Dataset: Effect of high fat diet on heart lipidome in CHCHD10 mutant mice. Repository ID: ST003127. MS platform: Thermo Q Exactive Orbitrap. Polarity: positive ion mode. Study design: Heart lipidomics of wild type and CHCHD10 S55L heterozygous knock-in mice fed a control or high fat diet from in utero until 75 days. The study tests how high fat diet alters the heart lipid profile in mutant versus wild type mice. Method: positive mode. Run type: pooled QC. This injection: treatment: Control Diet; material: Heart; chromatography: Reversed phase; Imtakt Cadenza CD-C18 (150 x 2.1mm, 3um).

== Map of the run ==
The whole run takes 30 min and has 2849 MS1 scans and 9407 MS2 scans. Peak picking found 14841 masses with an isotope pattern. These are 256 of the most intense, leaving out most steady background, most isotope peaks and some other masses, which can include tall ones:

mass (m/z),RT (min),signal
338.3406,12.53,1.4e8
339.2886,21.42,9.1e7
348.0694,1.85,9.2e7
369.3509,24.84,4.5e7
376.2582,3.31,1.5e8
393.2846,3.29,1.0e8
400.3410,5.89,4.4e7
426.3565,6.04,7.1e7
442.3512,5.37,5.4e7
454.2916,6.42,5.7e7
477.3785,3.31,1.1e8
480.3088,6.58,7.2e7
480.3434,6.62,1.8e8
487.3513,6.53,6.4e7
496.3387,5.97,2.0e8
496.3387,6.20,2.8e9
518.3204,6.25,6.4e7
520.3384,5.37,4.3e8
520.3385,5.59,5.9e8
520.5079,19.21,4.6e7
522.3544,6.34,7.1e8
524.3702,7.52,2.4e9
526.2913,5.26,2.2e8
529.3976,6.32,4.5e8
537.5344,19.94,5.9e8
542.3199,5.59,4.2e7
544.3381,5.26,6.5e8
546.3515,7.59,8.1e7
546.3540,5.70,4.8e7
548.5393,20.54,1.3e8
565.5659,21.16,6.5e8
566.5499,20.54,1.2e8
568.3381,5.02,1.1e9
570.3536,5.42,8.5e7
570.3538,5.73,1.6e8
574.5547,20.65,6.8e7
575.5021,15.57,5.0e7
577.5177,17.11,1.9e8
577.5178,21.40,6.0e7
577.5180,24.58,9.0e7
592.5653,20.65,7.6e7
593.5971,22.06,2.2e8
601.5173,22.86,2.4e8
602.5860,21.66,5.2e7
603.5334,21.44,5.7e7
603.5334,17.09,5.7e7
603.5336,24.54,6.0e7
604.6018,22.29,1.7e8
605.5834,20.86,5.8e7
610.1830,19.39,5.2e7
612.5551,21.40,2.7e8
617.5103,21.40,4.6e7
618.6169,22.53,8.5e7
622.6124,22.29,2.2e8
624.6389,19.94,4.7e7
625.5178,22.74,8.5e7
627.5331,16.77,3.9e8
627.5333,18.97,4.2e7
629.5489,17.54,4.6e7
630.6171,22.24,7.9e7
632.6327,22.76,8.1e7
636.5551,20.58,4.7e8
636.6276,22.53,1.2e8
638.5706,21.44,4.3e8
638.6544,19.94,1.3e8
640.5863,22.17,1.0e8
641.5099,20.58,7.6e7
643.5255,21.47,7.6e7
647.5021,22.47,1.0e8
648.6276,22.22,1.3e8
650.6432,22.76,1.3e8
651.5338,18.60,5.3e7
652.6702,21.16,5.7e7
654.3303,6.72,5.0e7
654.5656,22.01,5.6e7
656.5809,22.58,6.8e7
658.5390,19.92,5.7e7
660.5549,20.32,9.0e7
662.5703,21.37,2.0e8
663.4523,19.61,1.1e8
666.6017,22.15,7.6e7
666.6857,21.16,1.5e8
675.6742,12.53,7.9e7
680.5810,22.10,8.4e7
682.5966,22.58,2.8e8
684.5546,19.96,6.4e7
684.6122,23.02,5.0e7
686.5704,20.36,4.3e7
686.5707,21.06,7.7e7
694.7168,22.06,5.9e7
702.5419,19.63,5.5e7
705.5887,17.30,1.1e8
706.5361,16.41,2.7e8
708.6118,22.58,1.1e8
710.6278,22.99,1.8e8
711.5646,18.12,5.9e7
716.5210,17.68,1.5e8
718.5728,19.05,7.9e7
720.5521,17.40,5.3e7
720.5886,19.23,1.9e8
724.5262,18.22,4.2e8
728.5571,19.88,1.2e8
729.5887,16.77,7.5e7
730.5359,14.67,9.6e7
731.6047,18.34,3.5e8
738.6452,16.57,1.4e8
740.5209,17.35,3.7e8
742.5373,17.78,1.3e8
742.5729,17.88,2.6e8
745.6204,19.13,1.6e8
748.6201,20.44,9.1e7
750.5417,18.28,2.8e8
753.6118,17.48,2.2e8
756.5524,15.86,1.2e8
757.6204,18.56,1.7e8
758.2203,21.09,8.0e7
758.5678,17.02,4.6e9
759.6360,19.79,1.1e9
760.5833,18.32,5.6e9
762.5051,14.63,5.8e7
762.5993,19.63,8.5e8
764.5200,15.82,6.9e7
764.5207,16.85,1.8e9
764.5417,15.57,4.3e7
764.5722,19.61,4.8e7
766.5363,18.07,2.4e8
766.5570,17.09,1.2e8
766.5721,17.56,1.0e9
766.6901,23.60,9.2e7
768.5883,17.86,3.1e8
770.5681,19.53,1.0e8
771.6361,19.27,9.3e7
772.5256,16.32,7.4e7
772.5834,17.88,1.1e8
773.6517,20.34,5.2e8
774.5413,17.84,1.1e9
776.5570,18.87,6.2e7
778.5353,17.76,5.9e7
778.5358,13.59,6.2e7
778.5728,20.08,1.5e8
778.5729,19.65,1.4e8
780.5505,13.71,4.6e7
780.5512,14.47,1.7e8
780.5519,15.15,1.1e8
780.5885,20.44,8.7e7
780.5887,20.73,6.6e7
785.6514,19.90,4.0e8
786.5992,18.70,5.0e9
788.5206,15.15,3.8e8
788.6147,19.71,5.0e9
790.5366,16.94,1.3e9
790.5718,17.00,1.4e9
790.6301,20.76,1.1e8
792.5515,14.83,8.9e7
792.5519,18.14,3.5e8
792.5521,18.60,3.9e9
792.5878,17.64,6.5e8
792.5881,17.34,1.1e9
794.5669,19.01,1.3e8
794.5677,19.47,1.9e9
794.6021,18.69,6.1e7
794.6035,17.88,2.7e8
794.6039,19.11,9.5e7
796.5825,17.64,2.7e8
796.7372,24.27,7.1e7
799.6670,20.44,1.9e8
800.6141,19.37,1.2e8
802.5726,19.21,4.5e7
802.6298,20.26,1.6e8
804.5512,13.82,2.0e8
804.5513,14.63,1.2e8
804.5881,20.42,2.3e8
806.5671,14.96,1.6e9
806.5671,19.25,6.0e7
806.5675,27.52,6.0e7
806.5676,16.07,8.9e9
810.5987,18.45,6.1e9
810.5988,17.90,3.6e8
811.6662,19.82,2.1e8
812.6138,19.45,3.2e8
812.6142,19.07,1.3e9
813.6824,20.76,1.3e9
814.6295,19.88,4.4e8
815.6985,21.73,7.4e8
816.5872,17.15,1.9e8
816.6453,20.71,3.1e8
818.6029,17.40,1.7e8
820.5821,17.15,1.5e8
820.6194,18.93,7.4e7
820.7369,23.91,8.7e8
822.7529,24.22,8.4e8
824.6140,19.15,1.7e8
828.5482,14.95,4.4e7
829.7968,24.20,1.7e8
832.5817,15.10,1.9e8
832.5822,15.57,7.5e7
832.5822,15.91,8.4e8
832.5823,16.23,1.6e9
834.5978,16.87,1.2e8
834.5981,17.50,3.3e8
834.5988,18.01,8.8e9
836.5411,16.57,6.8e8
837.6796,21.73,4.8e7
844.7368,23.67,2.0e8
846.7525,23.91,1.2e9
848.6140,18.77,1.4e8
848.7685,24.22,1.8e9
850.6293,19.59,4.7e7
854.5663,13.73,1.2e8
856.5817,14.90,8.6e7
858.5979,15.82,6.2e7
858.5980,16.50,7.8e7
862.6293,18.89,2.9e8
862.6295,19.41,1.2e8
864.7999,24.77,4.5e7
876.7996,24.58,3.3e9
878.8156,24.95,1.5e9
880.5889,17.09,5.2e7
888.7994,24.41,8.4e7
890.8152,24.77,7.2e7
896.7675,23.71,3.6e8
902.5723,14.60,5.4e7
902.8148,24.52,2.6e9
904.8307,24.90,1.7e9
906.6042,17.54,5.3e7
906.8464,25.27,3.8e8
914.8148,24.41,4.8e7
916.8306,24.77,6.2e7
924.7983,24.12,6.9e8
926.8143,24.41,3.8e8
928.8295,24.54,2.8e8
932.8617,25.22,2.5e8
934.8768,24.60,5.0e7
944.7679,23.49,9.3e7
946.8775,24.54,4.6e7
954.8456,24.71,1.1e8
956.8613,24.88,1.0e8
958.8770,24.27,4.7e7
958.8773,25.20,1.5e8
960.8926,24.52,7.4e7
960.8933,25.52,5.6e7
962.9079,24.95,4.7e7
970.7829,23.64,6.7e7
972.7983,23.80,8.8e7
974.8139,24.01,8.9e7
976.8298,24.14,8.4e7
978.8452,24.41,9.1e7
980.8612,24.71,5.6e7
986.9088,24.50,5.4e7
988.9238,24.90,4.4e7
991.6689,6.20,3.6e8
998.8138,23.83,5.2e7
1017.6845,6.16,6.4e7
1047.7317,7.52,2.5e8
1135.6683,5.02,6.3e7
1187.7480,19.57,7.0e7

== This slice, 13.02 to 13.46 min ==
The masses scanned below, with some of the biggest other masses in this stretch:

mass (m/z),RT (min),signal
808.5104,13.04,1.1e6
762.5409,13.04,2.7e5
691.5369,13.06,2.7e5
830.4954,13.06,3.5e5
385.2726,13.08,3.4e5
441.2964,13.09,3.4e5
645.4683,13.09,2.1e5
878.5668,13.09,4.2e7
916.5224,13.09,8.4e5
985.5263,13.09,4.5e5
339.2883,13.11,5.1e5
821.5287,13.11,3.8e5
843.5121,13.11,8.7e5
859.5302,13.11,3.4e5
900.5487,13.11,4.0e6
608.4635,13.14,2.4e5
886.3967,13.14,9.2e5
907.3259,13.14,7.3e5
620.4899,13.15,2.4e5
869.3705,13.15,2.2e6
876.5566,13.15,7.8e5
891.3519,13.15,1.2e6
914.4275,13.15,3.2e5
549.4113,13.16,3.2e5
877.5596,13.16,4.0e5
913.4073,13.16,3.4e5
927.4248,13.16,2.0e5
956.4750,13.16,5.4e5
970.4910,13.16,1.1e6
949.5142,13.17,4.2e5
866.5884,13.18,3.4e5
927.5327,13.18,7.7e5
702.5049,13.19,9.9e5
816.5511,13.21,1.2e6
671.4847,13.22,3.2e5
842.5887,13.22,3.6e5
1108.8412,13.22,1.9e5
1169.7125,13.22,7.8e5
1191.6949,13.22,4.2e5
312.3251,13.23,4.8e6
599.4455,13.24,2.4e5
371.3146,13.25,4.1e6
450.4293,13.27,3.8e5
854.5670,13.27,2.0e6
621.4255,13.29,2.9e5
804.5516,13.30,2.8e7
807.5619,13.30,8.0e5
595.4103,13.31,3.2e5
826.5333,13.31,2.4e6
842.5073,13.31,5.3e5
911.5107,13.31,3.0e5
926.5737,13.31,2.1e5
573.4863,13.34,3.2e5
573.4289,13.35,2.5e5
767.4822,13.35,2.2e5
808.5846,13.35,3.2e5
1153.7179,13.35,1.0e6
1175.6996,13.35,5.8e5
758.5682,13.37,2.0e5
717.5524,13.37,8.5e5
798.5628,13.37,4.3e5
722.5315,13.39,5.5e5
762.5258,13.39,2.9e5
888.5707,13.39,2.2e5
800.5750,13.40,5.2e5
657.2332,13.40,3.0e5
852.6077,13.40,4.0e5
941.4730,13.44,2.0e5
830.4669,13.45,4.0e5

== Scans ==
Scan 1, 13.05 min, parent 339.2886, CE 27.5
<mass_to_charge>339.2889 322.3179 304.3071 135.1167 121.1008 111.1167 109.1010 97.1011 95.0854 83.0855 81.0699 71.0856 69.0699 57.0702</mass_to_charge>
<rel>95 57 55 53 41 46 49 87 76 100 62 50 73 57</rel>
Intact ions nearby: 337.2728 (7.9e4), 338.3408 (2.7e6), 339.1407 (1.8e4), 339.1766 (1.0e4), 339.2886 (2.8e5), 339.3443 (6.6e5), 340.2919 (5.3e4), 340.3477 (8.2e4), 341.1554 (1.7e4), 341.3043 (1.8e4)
The ion is C21H39O3+. Class: Glycerolipids.

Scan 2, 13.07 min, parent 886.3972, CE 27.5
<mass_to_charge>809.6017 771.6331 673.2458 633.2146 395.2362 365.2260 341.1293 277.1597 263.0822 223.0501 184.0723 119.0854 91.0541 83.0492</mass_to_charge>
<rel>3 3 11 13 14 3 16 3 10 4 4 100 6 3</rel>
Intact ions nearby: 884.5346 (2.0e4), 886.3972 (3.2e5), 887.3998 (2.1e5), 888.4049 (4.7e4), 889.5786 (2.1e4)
Likely formula C53H58O7P2 ([M+NH4]+, ion C53H62NO7P2+).
Candidates for C53H58O7P2 [M+NH4]+, with the chance of each:
  CC(C)(c1ccccc1)c1ccc(OP2OCC3(CO2)COP(=O)(Oc2ccc(C(C)(C)c4ccccc4)cc2C(C)(C)c2ccccc2)OC3)c(C(C)(C)c2ccccc2)c1 (in silico), p=0.06
  CC(C)(c1ccccc1)c1ccc(OP2(=O)OCC3(CO2)COP(=O)(c2ccc(C(C)(C)c4ccccc4)cc2C(C)(C)c2ccccc2)OC3)c(C(C)(C)c2ccccc2)c1 (in silico), p=0.03
  CC(C)(c1ccccc1)c1ccc(OP2(=O)OCC3(COP(C)(=O)Oc4c3cc(C(C)(C)c3ccccc3)cc4C(C)(C)c3ccccc3)CO2)c(C(C)(C)c2ccccc2)c1 (in silico), p=0.03
  something else, p=0.88

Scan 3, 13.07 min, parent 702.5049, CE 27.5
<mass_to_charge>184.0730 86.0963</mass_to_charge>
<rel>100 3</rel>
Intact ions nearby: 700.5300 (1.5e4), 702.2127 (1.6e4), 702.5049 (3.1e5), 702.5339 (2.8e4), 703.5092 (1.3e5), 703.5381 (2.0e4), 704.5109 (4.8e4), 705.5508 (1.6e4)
Likely formula C38H72NO8P ([M+H]+, ion C38H73NO8P+). Class: Glycerophospholipids.

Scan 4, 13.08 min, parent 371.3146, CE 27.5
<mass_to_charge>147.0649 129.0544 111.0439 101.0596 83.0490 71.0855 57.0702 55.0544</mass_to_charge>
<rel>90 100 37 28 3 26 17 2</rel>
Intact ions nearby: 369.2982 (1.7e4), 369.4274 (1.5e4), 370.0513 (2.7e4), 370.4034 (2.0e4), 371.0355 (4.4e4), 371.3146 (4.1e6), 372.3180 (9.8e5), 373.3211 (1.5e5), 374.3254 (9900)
Fragments: 147.0649 C6H11O4+, 129.0544 C6H9O3+, 111.0439 C6H7O2+, 101.0596 C5H9O2+, 71.0855 C5H11+, 57.0702 C4H9+. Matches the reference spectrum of Di(2-ethylhexyl) adipate. Formula C22H42O4, ion [M+H]+, structure CCCCC(CC)COC(=O)CCCCC(=O)OCC(CC)CCCC. Belongs to Lipids and lipid-like molecules > Fatty Acyls.

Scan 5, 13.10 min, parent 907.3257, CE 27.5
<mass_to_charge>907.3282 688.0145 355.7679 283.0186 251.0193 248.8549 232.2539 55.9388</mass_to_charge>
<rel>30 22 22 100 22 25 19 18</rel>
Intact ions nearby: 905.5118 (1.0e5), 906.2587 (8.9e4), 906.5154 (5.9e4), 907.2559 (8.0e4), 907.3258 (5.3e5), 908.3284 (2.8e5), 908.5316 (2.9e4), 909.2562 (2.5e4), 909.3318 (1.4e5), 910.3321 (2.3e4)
Elutes with scan 2, and together they fit one molecule, C53H58O7P2, as [M+NH4]+ there and [M+K]+ here. That would make the ion C53H58KO7P2+.

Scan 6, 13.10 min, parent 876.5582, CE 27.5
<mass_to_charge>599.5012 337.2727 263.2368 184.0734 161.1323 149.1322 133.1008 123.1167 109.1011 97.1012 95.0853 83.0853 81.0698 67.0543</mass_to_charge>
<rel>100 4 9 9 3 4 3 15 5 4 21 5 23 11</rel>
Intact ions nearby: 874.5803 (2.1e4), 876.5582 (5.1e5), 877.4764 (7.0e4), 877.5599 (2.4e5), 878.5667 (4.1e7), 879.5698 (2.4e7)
Fragments: 599.5012 C39H67O4+, 123.1167 C9H15+, 95.0853 C7H11+, 81.0698 C6H9+. Level 3: PI 36:4 | C45H79O13P | [M+NH4]+.

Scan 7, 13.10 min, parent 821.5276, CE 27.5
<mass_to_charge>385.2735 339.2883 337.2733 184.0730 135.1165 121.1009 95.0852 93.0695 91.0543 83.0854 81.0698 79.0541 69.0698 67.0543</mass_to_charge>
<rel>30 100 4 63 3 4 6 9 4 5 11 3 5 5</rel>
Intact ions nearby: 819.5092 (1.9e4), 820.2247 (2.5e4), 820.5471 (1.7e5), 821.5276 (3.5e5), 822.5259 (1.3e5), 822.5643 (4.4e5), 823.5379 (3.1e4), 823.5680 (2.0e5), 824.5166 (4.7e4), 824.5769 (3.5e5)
Fragments with one fitting formula: 95.0852 C7H11+, 93.0695 C7H9+, 81.0698 C6H9+, 67.0543 C5H7+.

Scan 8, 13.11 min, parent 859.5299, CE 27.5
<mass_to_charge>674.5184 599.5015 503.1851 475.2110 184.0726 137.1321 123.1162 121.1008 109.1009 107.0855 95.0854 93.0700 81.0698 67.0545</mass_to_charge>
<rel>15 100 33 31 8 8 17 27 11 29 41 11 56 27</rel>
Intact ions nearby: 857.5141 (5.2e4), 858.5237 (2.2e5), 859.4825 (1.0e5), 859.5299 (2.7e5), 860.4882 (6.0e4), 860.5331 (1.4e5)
Appears at about the same time as scan 6, and the two masses fit one molecule, C45H79O13P, as [M+NH4]+ there and [M+H]+ here. So this ion is probably C45H80O13P+.

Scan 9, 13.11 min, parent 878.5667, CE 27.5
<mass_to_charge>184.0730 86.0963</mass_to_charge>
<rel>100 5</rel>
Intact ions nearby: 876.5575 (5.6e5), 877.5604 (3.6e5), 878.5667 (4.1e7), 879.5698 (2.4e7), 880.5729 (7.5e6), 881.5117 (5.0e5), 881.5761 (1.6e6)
Likely the lipid PC 44:12 (C52H80NO8P, [M+H]+).

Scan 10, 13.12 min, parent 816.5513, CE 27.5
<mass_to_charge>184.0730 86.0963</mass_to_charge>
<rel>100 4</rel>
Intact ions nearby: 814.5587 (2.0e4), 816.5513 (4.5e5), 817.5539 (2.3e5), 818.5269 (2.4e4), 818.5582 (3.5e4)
Tentative composition C47H79NO8P+.

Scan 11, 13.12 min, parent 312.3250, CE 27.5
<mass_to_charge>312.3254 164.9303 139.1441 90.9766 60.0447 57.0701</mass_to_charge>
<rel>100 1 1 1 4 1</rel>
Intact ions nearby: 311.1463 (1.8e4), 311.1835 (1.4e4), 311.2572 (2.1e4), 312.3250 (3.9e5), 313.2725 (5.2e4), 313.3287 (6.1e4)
Likely formula C20H41NO ([M+H]+, ion C20H42NO+).
Candidates for C20H41NO [M+H]+, with the chance of each:
  N-octadecylacetamide, CCCCCCCCCCCCCCCCCCNC(C)=O, p=0.46
  something else, p=0.54

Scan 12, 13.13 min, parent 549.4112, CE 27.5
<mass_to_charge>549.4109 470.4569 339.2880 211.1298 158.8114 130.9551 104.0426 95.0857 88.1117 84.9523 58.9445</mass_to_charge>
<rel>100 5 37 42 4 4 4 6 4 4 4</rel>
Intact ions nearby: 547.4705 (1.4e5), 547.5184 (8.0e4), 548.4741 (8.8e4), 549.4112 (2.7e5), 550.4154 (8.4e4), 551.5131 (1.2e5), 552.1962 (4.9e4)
Fragments with one fitting formula: 95.0857 C7H11+, 88.1117 C5H14N+. Ranked ion formulas (unconfirmed): C31H58NaO6+ 0.09.

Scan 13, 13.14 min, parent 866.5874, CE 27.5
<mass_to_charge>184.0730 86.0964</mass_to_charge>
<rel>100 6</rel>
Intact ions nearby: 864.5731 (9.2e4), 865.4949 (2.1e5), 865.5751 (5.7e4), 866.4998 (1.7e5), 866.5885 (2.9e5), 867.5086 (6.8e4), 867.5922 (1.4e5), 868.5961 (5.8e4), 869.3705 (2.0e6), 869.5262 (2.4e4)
A weak lead: PC 40:6;O2, C48H84NO10P, [M+H]+.

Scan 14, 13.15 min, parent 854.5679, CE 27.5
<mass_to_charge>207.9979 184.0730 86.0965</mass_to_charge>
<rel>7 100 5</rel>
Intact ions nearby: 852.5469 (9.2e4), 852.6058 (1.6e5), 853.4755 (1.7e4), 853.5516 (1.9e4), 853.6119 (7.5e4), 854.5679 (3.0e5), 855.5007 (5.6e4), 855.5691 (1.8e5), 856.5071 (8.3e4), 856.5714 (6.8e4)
[M+H]+ of PC 42:10, C50H80NO8P (rule-based lipid annotation).

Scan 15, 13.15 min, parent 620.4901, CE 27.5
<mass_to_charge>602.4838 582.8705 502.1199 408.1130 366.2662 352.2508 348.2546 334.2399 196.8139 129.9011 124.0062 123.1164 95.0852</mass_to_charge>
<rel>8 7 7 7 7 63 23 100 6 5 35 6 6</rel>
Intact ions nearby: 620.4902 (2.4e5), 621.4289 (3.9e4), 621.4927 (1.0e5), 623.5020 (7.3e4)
Tentative composition C34H70NO6S+. Class: Fatty Acyls.

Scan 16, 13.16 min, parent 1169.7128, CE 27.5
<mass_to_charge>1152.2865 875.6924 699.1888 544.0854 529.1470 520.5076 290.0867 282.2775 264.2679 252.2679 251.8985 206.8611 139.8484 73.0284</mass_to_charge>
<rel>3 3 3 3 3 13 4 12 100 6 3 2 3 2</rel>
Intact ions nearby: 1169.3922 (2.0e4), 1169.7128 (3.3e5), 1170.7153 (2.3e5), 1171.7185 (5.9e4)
Tentatively CCCCCCCCCCCCCC=CC(O)C(COC1OC(CO)C(OC2OC(CO)C(O)C(OC3(C(=O)O)CC(O)C(NC(=O)CO)C(C(O)C(O)CO)O3)C2O)C(O)C1O)NC(=O)CCCCCCCCCCCCCCC or a related isomer (C57H104N2O22, [M+H]+).
Candidates for C57H104N2O22 [M+H]+, with the chance of each:
  CCCCCCCCCCCCCC=CC(O)C(COC1OC(CO)C(OC2OC(CO)C(O)C(OC3(C(=O)O)CC(O)C(NC(=O)CO)C(C(O)C(O)CO)O3)C2O)C(O)C1O)NC(=O)CCCCCCCCCCCCCCC, p=0.16
  something else, p=0.84

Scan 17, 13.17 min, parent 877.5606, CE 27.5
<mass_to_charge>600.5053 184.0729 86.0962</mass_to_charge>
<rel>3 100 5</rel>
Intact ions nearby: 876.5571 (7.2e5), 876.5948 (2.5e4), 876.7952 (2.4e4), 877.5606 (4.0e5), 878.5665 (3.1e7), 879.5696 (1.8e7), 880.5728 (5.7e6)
The ion is C45H83NO13P+. Class: Glycerophospholipids. What was isolated is the M+1 isotope of that ion.

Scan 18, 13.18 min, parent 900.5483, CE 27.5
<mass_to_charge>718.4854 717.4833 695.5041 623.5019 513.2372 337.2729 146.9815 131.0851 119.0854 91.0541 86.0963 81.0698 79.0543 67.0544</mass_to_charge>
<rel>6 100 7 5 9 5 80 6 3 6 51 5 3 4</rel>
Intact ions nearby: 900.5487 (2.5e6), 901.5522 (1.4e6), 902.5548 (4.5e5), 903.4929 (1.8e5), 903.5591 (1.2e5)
Comes out with scan 9, and the two masses fit one molecule, C52H80NO8P, as [M+H]+ there and [M+Na]+ here. Assigned product ions: 695.5041 C47H67O4+, 513.2372 C27H39NaO6P+, 146.9815 C2H5NaO4P+, 131.0851 C10H11+, 91.0541 C7H7+, 86.0963 C5H12N+. Likely the lipid PC 44:12 (C52H80NO8P, [M+Na]+).

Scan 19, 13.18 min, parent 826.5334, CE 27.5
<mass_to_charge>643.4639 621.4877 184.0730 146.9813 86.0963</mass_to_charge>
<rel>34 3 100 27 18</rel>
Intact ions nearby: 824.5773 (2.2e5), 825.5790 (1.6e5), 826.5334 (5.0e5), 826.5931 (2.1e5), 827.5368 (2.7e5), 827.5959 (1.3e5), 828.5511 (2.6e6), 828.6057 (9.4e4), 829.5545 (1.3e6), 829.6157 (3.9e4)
The ion is C46H78NNaO8P+. Class: Glycerophospholipids. This ion alone may not settle the call.

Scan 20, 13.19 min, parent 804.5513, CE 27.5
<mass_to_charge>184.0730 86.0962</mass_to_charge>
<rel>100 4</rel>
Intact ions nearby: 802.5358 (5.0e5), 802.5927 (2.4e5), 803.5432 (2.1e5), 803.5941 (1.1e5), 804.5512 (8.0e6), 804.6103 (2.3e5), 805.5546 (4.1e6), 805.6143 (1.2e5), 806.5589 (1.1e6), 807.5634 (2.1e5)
[M+H]+ of PC 38:7, C46H78NO8P.

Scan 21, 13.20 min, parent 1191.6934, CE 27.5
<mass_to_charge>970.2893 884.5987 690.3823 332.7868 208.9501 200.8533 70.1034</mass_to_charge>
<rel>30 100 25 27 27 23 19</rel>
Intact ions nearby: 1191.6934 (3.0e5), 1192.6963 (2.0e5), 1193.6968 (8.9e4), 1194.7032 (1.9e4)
Appears at about the same time as scan 16, and the two masses fit one molecule, C57H104N2O22, as [M+H]+ there and [M+Na]+ here. That would make the ion C57H104N2NaO22+.

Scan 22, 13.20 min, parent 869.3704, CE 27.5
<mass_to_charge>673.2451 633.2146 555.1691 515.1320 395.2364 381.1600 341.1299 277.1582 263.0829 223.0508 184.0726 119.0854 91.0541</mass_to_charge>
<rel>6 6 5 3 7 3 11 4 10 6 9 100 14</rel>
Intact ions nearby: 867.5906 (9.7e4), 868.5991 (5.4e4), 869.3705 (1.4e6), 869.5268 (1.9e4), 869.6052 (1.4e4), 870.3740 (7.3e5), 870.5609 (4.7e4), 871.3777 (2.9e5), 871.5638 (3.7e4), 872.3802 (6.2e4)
Appears at about the same time as scan 2, and the two masses fit one molecule, C53H58O7P2, as [M+NH4]+ there and [M+H]+ here. The ion is then C53H59O7P2+.
Candidates for C53H58O7P2 [M+H]+, with the chance of each:
  CC(C)(c1ccccc1)c1ccc(OP2OCC3(CO2)COP(=O)(Oc2ccc(C(C)(C)c4ccccc4)cc2C(C)(C)c2ccccc2)OC3)c(C(C)(C)c2ccccc2)c1 (in silico), p=0.15
  something else, p=0.85

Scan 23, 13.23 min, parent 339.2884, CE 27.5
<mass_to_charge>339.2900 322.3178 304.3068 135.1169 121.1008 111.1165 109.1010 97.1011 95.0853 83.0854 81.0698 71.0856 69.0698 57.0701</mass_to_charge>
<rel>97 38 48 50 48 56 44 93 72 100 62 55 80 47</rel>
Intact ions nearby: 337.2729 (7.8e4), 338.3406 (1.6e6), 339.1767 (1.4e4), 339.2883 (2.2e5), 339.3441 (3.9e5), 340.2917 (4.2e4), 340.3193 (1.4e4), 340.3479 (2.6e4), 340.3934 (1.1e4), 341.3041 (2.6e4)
[M+H-H2O]+ of MG 18:1, C21H40O4.

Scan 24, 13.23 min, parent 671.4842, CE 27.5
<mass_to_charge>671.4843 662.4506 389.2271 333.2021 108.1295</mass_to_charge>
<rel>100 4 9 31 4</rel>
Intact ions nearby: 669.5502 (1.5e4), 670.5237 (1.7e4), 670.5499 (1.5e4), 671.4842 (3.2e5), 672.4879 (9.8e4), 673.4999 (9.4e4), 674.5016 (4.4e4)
Tentative composition C39H68NaO7+.

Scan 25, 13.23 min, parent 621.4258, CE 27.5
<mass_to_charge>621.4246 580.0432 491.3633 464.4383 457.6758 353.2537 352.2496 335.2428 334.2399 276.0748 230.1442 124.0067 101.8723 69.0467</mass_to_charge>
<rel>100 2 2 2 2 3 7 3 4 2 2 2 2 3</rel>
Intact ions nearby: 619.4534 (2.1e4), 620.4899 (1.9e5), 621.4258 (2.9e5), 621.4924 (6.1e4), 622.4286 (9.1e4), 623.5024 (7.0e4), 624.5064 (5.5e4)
Tentative composition C33H62N2NaO5S+. This ion alone may not settle the call.

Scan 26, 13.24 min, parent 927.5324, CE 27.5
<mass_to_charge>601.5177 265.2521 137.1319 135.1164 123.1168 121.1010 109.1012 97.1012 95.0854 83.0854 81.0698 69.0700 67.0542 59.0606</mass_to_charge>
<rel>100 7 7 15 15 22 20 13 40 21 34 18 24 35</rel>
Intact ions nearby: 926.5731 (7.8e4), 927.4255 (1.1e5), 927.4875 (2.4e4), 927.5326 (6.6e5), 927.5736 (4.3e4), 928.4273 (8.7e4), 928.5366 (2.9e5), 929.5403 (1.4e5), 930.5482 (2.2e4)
Fragments with one fitting formula: 121.1010 C9H13+, 95.0854 C7H11+, 81.0698 C6H9+, 67.0542 C5H7+, 59.0606 C2H7N2+.

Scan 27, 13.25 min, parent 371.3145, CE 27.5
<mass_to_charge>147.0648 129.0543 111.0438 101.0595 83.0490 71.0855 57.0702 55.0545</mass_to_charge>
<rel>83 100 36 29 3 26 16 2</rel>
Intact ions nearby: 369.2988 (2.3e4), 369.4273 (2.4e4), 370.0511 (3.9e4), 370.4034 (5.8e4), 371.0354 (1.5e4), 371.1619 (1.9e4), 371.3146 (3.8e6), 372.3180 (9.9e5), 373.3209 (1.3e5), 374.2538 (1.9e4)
Di(2-ethylhexyl) adipate, C22H42O4, [M+H]+, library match (level 2). SMILES CCCCC(CC)COC(=O)CCCCC(=O)OCC(CC)CCCC. Compound class: Lipids and lipid-like molecules > Fatty Acyls.

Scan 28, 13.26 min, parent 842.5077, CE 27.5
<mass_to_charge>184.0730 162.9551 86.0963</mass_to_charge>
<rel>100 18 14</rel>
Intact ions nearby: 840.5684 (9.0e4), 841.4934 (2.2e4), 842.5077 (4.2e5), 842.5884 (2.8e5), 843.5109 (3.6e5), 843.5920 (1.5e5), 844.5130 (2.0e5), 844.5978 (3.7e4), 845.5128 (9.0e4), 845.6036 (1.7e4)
Likely the lipid PC 38:7 (C46H78NO8P, [M+K]+). This ion alone may not settle the call.

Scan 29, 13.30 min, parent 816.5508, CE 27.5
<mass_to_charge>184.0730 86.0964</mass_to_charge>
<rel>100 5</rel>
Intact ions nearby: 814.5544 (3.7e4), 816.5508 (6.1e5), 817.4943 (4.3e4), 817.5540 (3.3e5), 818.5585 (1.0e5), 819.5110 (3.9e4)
Tentative composition C47H79NO8P+.

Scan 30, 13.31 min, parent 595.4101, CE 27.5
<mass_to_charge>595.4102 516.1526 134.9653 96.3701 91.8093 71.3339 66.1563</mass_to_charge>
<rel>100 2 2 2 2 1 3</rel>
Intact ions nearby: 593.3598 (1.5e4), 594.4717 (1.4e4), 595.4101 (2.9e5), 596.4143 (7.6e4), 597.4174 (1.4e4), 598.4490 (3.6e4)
The ion is C31H60N2NaO5S+. This ion alone may not settle the call.

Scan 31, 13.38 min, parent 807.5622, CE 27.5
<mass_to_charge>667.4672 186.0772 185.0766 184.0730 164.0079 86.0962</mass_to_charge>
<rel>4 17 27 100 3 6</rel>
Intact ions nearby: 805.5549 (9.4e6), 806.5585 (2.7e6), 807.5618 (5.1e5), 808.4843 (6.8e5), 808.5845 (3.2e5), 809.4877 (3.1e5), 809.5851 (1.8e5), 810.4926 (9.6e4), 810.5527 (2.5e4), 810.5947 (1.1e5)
Tentative composition C45H80N2O8P+.

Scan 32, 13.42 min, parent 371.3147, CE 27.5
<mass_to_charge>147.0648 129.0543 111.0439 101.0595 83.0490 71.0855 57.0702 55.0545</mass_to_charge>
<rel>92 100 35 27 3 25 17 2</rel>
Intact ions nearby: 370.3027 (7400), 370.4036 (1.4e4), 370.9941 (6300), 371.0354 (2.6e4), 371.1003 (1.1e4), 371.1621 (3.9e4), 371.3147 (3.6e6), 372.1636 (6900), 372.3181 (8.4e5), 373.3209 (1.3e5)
Peaks explained: 147.0648 C6H11O4+, 129.0543 C6H9O3+. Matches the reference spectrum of Di(2-ethylhexyl) adipate. Formula C22H42O4, ion [M+H]+, structure CCCCC(CC)COC(=O)CCCCC(=O)OCC(CC)CCCC. Compound class: Lipids and lipid-like molecules / Fatty Acyls.

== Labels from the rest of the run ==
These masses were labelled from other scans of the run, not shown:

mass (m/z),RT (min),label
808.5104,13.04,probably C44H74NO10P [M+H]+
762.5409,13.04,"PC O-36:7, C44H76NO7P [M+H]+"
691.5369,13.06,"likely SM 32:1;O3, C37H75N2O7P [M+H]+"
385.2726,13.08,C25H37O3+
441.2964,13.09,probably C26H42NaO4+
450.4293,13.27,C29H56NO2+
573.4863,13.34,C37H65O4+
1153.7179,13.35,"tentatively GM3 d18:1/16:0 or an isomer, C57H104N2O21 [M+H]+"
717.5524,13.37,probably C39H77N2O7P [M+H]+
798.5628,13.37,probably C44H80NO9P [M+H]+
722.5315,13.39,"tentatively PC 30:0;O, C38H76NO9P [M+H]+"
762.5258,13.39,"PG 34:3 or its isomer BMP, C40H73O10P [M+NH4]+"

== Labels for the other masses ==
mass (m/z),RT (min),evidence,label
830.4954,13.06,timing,probably [M+Na]+ of the molecule that gives 808.5104 (C44H74NO10P)
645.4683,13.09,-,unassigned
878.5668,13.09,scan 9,"likely PC 44:12, C52H80NO8P [M+H]+"
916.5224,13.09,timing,probably [M+K]+ of the molecule that gives 878.5668 (likely PC 44:12)
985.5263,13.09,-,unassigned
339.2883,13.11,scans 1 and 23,"MG 18:1, C21H40O4 [M+H-H2O]+"
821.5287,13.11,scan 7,unassigned
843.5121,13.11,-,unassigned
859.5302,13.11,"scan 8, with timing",probably [M+H]+ of the molecule that gives 876.5566 (PI 36:4)
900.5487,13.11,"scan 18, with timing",probably [M+Na]+ of the molecule that gives 878.5668 (likely PC 44:12)
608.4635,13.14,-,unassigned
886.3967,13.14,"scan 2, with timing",probably [M+NH4]+ of the molecule that gives 869.3705 (C53H58O7P2)
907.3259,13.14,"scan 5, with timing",probably [M+K]+ of the molecule that gives 869.3705 (C53H58O7P2)
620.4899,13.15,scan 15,tentatively C34H70NO6S+
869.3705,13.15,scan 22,probably C53H58O7P2 [M+H]+
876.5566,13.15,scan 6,"PI 36:4, C45H79O13P [M+NH4]+"
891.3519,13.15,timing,probably [M+Na]+ of the molecule that gives 869.3705 (C53H58O7P2)
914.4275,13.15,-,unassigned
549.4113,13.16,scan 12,unassigned
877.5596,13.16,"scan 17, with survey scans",probably an isotope peak of 876.5566
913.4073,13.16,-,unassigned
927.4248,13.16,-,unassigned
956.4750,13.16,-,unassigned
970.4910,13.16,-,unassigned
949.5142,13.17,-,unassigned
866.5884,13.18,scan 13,"tentatively PC 40:6;O2, C48H84NO10P [M+H]+"
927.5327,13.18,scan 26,unassigned
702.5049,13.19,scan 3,probably C38H72NO8P [M+H]+
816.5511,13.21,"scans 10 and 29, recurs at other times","tentatively C47H79NO8P+ (perhaps background, or a peak's tail)"
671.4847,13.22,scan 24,tentatively C39H68NaO7+
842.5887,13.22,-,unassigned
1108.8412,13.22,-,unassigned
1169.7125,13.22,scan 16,"tentatively CCCCCCCCCCCCCC=CC(O)C(COC1OC(CO)C(OC2OC(CO)C(O)C(OC3(C(=O)O)CC(O)C(NC(=O)CO)C(C(O)C(O)CO)O3)C2O)C(O)C1O)NC(=O)CCCCCCCCCCCCCCC or an isomer, C57H104N2O22 [M+H]+"
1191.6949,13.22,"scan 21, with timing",probably [M+Na]+ of the molecule that gives 1169.7125 (C57H104N2O22)
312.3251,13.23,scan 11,probably C20H41NO [M+H]+
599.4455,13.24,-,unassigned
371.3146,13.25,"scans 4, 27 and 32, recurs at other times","putatively Di(2-ethylhexyl) adipate, C22H42O4 [M+H]+, usually a lab contaminant (perhaps background, or a peak's tail)"
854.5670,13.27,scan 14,"PC 42:10, C50H80NO8P [M+H]+"
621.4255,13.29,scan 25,tentatively C33H62N2NaO5S+
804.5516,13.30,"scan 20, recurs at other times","PC 38:7, C46H78NO8P [M+H]+ (perhaps background, or a peak's tail)"
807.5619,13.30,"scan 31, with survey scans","probably an isotope peak of 804.5516, and not the ion that its scan alone suggests"
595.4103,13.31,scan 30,probably C31H60N2NaO5S+
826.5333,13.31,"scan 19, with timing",probably [M+Na]+ of the molecule that gives 842.5073 (likely PC 38:7)
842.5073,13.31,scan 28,"likely PC 38:7, C46H78NO8P [M+K]+"
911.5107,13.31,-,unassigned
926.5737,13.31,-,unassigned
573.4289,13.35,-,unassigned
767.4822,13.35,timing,probably [M+Na]+ of the molecule that gives 762.5258 (PG 34:3 or its isomer BMP)
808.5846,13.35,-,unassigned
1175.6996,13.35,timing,probably [M+Na]+ of the molecule that gives 1153.7179 (tentatively GM3 d18:1/16:0 or an isomer)
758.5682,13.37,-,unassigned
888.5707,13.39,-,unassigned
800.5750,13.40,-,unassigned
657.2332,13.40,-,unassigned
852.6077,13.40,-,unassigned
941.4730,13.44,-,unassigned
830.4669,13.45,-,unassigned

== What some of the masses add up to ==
- At 13.04 min, 2 masses probably come from one molecule, C44H74NO10P: 808.5104 [M+H]+ and 830.4954 [M+Na]+.
- At 13.09 min, 3 masses probably come from one molecule, likely PC 44:12 (C52H80NO8P): 878.5668 [M+H]+, 900.5487 [M+Na]+ and 916.5224 [M+K]+.
- At 13.15 min, 2 masses probably come from one molecule, PI 36:4 (C45H79O13P): 876.5566 [M+NH4]+ and 859.5302 [M+H]+.
- At 13.15 min, 4 masses probably come from one molecule, C53H58O7P2: 869.3705 [M+H]+, 891.3519 [M+Na]+, 886.3967 [M+NH4]+ and 907.3259 [M+K]+.
- At 13.22 min, 2 masses probably come from one molecule, tentatively CCCCCCCCCCCCCC=CC(O)C(COC1OC(CO)C(OC2OC(CO)C(O)C(OC3(C(=O)O)CC(O)C(NC(=O)CO)C(C(O)C(O)CO)O3)C2O)C(O)C1O)NC(=O)CCCCCCCCCCCCCCC or an isomer (C57H104N2O22): 1169.7125 [M+H]+ and 1191.6949 [M+Na]+.
- At 13.31 min, 2 masses probably come from one molecule, likely PC 38:7 (C46H78NO8P): 842.5073 [M+K]+ and 826.5333 [M+Na]+.
- At 13.35 min, 2 masses probably come from one molecule, tentatively GM3 d18:1/16:0 or an isomer (C57H104N2O21): 1153.7179 [M+H]+ and 1175.6996 [M+Na]+.
- At 13.39 min, 2 masses probably come from one molecule, PG 34:3 or its isomer BMP (C40H73O10P): 762.5258 [M+NH4]+ and 767.4822 [M+Na]+.